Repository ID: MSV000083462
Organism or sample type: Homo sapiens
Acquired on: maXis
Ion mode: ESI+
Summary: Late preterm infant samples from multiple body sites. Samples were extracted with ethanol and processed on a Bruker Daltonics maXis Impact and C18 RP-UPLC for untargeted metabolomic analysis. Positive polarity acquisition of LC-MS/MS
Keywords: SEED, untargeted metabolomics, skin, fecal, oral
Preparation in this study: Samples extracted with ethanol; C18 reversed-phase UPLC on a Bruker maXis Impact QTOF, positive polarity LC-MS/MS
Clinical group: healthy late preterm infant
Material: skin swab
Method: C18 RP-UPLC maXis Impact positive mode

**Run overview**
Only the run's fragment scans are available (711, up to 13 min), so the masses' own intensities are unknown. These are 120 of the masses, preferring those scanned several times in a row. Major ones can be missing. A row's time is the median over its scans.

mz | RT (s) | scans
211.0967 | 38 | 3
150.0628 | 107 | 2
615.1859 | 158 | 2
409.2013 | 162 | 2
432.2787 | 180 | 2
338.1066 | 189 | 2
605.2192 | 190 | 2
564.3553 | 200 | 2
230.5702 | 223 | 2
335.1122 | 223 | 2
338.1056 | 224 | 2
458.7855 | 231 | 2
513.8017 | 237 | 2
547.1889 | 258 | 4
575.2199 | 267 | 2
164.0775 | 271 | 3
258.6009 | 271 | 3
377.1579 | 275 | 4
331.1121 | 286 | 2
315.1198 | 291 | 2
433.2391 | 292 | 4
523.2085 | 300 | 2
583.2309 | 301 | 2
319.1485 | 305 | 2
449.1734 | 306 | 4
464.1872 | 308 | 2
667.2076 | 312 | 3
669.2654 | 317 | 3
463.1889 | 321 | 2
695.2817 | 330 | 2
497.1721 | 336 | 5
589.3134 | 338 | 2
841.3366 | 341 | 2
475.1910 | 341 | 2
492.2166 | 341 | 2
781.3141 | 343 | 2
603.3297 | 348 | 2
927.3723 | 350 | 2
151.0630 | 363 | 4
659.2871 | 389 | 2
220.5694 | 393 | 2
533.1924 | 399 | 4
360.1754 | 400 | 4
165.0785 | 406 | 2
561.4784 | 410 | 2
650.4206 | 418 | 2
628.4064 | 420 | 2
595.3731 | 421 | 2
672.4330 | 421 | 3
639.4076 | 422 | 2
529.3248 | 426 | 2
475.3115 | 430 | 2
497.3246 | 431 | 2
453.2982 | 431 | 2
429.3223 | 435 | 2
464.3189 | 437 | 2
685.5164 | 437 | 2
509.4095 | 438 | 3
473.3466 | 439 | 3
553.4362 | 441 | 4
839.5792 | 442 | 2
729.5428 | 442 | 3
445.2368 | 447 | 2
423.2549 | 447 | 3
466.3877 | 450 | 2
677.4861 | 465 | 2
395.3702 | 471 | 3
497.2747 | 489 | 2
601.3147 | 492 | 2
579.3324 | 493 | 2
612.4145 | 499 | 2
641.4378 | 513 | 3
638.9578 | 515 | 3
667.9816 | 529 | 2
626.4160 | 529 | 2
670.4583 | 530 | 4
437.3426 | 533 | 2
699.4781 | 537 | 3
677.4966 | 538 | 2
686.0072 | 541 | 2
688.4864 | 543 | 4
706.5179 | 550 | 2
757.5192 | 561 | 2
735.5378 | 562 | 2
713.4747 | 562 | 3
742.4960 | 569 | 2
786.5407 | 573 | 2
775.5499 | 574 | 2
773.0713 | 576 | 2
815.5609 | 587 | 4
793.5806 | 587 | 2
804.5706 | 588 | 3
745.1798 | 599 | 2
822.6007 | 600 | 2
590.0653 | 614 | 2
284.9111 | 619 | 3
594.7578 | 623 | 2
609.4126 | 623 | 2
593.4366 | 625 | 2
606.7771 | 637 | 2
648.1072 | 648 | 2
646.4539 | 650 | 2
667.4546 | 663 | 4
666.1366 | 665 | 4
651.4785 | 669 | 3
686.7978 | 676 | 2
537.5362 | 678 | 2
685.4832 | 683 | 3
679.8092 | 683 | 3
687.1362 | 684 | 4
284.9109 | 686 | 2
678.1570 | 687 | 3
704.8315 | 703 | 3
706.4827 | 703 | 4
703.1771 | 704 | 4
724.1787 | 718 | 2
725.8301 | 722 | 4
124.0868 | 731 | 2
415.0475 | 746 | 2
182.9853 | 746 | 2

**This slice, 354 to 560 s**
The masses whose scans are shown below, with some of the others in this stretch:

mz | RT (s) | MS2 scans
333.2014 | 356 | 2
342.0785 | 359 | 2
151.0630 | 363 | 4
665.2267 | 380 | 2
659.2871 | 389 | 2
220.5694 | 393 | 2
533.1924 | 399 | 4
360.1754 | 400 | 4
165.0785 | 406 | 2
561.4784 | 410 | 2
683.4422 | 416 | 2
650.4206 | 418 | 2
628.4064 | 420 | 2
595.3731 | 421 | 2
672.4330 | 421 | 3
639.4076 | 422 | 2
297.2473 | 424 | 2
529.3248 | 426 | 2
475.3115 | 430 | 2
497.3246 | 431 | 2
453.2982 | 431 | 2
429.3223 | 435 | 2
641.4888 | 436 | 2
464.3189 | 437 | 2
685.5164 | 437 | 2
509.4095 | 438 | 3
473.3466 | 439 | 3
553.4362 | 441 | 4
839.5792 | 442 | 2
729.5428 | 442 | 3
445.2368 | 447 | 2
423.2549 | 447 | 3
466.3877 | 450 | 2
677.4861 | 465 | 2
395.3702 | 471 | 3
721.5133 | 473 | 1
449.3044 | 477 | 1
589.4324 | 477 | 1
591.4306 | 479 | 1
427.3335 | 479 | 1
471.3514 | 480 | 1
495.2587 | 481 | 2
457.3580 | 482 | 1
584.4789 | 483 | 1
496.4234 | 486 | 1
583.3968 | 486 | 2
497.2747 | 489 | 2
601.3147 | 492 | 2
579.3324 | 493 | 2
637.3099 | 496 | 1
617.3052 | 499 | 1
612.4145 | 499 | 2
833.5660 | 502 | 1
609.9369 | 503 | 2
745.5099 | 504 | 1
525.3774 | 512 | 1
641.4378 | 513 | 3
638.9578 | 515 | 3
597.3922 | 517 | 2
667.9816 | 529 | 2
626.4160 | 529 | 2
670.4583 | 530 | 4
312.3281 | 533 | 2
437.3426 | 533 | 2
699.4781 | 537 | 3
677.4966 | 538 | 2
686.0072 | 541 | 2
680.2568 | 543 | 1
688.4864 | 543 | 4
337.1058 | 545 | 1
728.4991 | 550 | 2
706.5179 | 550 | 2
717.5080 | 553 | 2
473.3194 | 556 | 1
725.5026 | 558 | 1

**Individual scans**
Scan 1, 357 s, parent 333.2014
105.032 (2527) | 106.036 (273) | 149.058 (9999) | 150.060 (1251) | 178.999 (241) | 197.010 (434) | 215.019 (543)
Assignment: Composition C18H30NaO4+; not identified further. Another ion of the same compound would help confirm this. (p = 0.93).
Peak assignments:
105.032 C5H6NaO+
149.058 C7H10NaO2+

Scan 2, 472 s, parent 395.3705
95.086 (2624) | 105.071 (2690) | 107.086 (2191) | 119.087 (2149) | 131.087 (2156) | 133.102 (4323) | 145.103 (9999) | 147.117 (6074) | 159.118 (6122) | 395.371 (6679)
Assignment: Best ion formula, uncertain: C29H47+. (p = 0.88). Class: Steroids and steroid derivatives.
Candidates, with the chance of each:
0.19 Ikshusterol, CCC(CCC(C)C1CCC2C3C(O)C=C4CC(O)CCC4(C)C3CCC12C)C(C)C as [M+H-2H2O]+
0.04 Stigmast-4-ene-3,6-diol, CCC(CCC(C)C1CCC2C3CC(O)C4=CC(O)CCC4(C)C3CCC12C)C(C)C as [M+H-2H2O]+
0.04 CCC(CCC(C)C1CCC2C3C=CC4=CC=CCC4(C)C3CCC12C)C(C)C as [M+H]+
0.73 other
Peak assignments:
95.086 C7H11+
105.071 C8H9+
107.086 C8H11+
119.087 C9H11+
131.087 C10H11+
133.102 C10H13+
145.103 C11H13+
147.117 C11H15+
159.118 C12H15+
395.371 precursor

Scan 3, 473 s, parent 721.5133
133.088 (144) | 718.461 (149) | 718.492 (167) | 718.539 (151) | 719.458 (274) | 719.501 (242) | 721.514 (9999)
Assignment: Best ion formula, uncertain: C36H74NaO12+. Another ion of the same compound would help confirm this.

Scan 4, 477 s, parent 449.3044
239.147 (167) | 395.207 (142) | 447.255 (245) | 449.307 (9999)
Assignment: Best ion formula, uncertain: C28H42NaO3+. Another ion of the same compound would help confirm this.

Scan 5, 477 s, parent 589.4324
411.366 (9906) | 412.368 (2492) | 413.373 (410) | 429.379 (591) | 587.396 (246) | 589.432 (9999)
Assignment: Best ion formula, uncertain: C30H62NaO9+. Another ion of the same compound would help confirm this.

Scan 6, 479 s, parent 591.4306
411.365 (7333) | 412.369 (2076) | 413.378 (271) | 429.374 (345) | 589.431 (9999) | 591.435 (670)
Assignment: Best ion formula, uncertain: C35H59O7+. A better scan would help confirm this.

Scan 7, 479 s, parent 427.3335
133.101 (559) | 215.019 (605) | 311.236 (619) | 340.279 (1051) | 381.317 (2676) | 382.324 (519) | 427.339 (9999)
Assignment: Candidate ion formulas, none certain: C27H43N2O2+, score 0.39.

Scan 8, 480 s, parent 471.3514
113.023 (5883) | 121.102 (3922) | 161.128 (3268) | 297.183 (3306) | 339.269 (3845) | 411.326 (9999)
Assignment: Best ion formula, uncertain: C30H47O4+. A better scan would help confirm this. (p = 0.64).
Peak assignments:
113.023 C5H5O3+
121.102 C9H13+
297.183 C20H25O2+
339.269 C24H35O+
411.326 C28H43O2+ loss of C2H4O2

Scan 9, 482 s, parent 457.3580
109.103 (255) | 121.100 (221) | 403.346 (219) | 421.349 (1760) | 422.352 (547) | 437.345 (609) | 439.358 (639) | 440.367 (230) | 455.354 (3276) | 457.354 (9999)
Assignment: Best ion formula, uncertain: C30H47O3+. What was isolated is the M+2 isotope of that ion. (p = 0.67)

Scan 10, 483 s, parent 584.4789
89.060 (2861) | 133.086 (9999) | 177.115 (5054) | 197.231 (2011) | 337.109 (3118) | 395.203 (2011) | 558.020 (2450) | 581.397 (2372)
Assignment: Best ion formula, uncertain: C30H66NO9+. A better scan would help confirm this. (p = 0.70).
Peak assignments:
89.060 C4H9O2+
133.086 C6H13O3+

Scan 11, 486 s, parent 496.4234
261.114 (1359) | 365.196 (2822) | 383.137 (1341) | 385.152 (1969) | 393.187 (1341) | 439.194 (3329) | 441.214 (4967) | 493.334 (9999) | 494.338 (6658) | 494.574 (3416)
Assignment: Best ion formula, uncertain: C26H58NO7+. A better scan would help confirm this. Much of the strong signal is not assigned to this ion.

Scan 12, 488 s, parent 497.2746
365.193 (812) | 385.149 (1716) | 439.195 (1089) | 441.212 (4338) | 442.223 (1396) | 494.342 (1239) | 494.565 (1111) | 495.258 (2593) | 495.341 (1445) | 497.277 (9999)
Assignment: Best ion formula, uncertain: C24H41N4O5S+. A better scan would help confirm this.

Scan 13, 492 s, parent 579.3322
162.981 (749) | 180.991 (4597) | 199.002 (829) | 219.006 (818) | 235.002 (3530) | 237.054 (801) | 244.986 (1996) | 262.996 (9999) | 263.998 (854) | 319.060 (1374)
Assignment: Ion C28H52O10P+, likely [M+H]+ of C28H51O10P; structure open. A better scan would help confirm this. (p = 0.78).
Candidates for C28H51O10P [M+H]+, with the chance of each:
0.13 CCCCOC(=O)CC(C(=O)OCCCC)P(=O)(OCCCC)C(CC(=O)OCCCC)C(=O)OCCCC (in silico)
0.87 other
Peak assignments:
180.991 C4H6O6P+
244.986 C8H6O7P+

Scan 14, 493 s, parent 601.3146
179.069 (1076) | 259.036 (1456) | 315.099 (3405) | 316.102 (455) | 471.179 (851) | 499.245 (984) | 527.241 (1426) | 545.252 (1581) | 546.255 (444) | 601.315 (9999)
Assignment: Elutes with scan 13, and the two masses fit one molecule, C28H51O10P, as [M+H]+ there and [M+Na]+ here. The ion is then C28H51NaO10P+.
Peak assignments:
471.179 C20H33NaO9P+
527.241 C24H41NaO9P+ loss of C4H10O
545.252 C24H43NaO10P+ loss of C4H8
601.315 precursor

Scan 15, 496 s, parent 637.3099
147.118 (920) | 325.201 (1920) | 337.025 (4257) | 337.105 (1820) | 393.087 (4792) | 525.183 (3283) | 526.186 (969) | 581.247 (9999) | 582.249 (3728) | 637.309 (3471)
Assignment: Candidate ion formulas, none certain: C29H49O15+, score 0.26. Mass differences fit C4H8 to 581.247.

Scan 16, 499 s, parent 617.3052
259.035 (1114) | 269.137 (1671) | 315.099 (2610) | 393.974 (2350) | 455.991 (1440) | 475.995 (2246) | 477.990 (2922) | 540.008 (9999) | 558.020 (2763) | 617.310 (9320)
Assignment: Best ion formula, uncertain: C28H51NaO11P+. Much of the strong signal is not assigned to this ion.

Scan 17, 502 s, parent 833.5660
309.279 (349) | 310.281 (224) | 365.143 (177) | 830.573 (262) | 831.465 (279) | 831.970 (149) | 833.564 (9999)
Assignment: Best ion formula, uncertain: C42H82NaO14+. Another ion of the same compound would help confirm this.

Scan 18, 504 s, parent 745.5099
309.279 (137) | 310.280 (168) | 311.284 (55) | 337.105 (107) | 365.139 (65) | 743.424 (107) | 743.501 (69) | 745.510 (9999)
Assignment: Best ion formula, uncertain: C38H74NaO12+. Another ion of the same compound would help confirm this.

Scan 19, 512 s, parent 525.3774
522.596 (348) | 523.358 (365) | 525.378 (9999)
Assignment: Best ion formula, uncertain: C28H54NaO7+. A better scan would help confirm this.

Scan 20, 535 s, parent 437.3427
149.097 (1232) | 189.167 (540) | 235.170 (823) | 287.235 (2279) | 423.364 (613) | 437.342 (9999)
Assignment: Composition C30H45O2+; not identified further. A better scan would help confirm this. (p = 0.97).
Candidates for C30H44O2 [M+H]+, with the chance of each:
0.05 CC1CCC2(C)CCC3(C)C(=CC(=O)C4C5(C)C=CC(=O)C(C)(C)C5CCC43C)C2C1C (in silico)
0.05 CC1(C)CCC2(C)CCC3(C)C(C(=O)C=C4C5(C)C=CC(=O)C(C)(C)C5CCC43C)C2C1
0.03 CC1(C)CCC2(C)CCC3(C)C(=CC(=O)C4C5(C)C=CC(=O)C(C)(C)C5CCC43C)C2C1 (in silico)
0.87 other
Peak assignments:
149.097 C10H13O+
235.170 C15H23O2+
287.235 C20H31O+
437.342 precursor

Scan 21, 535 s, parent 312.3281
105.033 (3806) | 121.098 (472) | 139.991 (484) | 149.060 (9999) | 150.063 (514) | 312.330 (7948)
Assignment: Composition C20H42NO+; not identified further. A better scan would help confirm this.

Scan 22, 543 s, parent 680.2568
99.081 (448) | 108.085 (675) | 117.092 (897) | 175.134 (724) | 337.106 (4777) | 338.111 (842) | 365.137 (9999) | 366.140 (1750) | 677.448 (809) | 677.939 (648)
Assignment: Candidate ion formulas, none certain: C32H42NO15+, score 0.19.

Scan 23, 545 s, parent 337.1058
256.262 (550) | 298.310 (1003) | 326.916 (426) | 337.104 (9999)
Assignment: Best ion formula, uncertain: C18H18NaO5+. A better scan would help confirm this.

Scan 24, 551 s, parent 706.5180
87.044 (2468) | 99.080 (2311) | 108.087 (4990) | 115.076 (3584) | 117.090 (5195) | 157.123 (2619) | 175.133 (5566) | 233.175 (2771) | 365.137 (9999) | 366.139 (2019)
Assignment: Best ion formula, uncertain: C41H73NO6P+. Another ion of the same compound would help confirm this.

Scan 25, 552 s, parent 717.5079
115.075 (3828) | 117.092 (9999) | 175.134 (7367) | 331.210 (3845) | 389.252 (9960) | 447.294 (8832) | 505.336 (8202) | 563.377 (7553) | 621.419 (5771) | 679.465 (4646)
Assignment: Candidate ion formulas, none certain: C39H74O9P+, score 0.38.

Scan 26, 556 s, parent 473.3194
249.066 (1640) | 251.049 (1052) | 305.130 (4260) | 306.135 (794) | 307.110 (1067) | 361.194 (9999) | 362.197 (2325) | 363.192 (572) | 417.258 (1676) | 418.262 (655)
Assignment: Ion C29H46O3P+, likely [M+H]+ of C29H45O3P; structure open. (p = 0.93).
Candidates for C29H45O3P [M+H]+, with the chance of each:
0.25 CC(C)(C)c1ccc(OP(C)(=O)Oc2ccc(C(C)(C)C)cc2C(C)(C)C)c(C(C)(C)C)c1
0.14 bis(2,4-ditert-butylphenyl) methyl phosphite, COP(Oc1ccc(C(C)(C)C)cc1C(C)(C)C)Oc1ccc(C(C)(C)C)cc1C(C)(C)C
0.11 Cc1cc(C(C)(C)C)c(OP(O)Oc2ccc(C(C)(C)C)cc2C(C)(C)C)c(C(C)(C)C)c1
0.50 other
Peak assignments:
249.066 C13H14O3P+
305.130 C17H22O3P+
361.194 C21H30O3P+
417.258 C25H38O3P+ loss of C4H8

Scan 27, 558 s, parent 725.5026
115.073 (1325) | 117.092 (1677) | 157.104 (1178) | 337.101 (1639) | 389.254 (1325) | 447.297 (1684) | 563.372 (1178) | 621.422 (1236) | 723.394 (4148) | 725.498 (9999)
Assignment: Not annotated.

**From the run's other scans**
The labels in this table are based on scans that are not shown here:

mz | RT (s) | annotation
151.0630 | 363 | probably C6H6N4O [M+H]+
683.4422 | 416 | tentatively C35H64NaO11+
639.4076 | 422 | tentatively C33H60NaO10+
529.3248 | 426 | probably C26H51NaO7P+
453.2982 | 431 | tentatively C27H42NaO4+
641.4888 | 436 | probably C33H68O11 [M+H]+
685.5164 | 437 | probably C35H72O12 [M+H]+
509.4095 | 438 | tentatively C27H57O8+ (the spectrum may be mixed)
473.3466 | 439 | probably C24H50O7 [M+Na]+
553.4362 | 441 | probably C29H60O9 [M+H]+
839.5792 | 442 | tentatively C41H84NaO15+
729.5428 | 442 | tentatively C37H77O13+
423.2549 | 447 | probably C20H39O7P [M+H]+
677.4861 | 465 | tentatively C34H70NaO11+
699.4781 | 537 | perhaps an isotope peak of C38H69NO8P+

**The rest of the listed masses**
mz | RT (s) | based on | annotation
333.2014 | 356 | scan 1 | probably C18H30NaO4+
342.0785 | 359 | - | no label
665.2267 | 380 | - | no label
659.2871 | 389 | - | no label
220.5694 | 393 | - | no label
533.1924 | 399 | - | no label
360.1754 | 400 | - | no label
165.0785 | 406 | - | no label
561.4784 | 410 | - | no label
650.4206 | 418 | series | likely an ethoxylated polymer, one of a series 44.026 Da apart in neutral mass
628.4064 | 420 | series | likely an ethoxylated polymer, one of a series 44.026 Da apart in neutral mass
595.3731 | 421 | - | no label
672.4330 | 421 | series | likely an ethoxylated polymer, one of a series 44.026 Da apart in neutral mass
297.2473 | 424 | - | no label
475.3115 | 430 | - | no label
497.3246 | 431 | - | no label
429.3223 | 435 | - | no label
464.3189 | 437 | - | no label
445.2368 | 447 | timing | probably [M+Na]+ of the molecule that gives 423.2549 (C20H39O7P)
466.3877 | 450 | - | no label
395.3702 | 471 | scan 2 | tentatively C29H47+
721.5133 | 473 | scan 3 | tentatively C36H74NaO12+
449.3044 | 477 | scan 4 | tentatively C28H42NaO3+
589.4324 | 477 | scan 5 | tentatively C30H62NaO9+
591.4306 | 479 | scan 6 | tentatively C35H59O7+
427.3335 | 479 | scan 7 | no label
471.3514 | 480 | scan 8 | tentatively C30H47O4+
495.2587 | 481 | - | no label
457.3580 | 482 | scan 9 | perhaps an isotope peak of C30H47O3+
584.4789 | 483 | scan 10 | tentatively C30H66NO9+
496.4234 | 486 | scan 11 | tentatively C26H58NO7+ (the spectrum may be mixed)
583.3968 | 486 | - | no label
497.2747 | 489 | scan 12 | tentatively C24H41N4O5S+
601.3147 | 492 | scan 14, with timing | probably [M+Na]+ of the molecule that gives 579.3324 (C28H51O10P)
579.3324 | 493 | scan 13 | probably C28H51O10P [M+H]+
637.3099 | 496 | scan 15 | no label
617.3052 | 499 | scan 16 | tentatively C28H51NaO11P+ (the spectrum may be mixed)
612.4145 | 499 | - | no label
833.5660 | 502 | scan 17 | tentatively C42H82NaO14+
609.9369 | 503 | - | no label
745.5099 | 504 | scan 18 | tentatively C38H74NaO12+
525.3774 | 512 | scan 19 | tentatively C28H54NaO7+
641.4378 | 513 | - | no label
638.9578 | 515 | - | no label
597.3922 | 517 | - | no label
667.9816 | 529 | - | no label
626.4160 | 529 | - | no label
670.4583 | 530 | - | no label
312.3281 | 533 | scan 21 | probably C20H42NO+
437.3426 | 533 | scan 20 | probably C30H45O2+
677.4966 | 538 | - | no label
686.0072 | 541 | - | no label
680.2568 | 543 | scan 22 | no label
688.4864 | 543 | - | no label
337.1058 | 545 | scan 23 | tentatively C18H18NaO5+
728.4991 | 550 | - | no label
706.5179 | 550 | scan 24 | tentatively C41H73NO6P+
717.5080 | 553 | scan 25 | no label
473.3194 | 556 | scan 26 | probably C29H45O3P [M+H]+
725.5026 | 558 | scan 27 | no label

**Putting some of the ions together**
- At 447 s, 2 masses probably come from one molecule, C20H39O7P: 423.2549 [M+H]+ and 445.2368 [M+Na]+.
- At 493 s, 2 masses probably come from one molecule, C28H51O10P: 579.3324 [M+H]+ and 601.3147 [M+Na]+.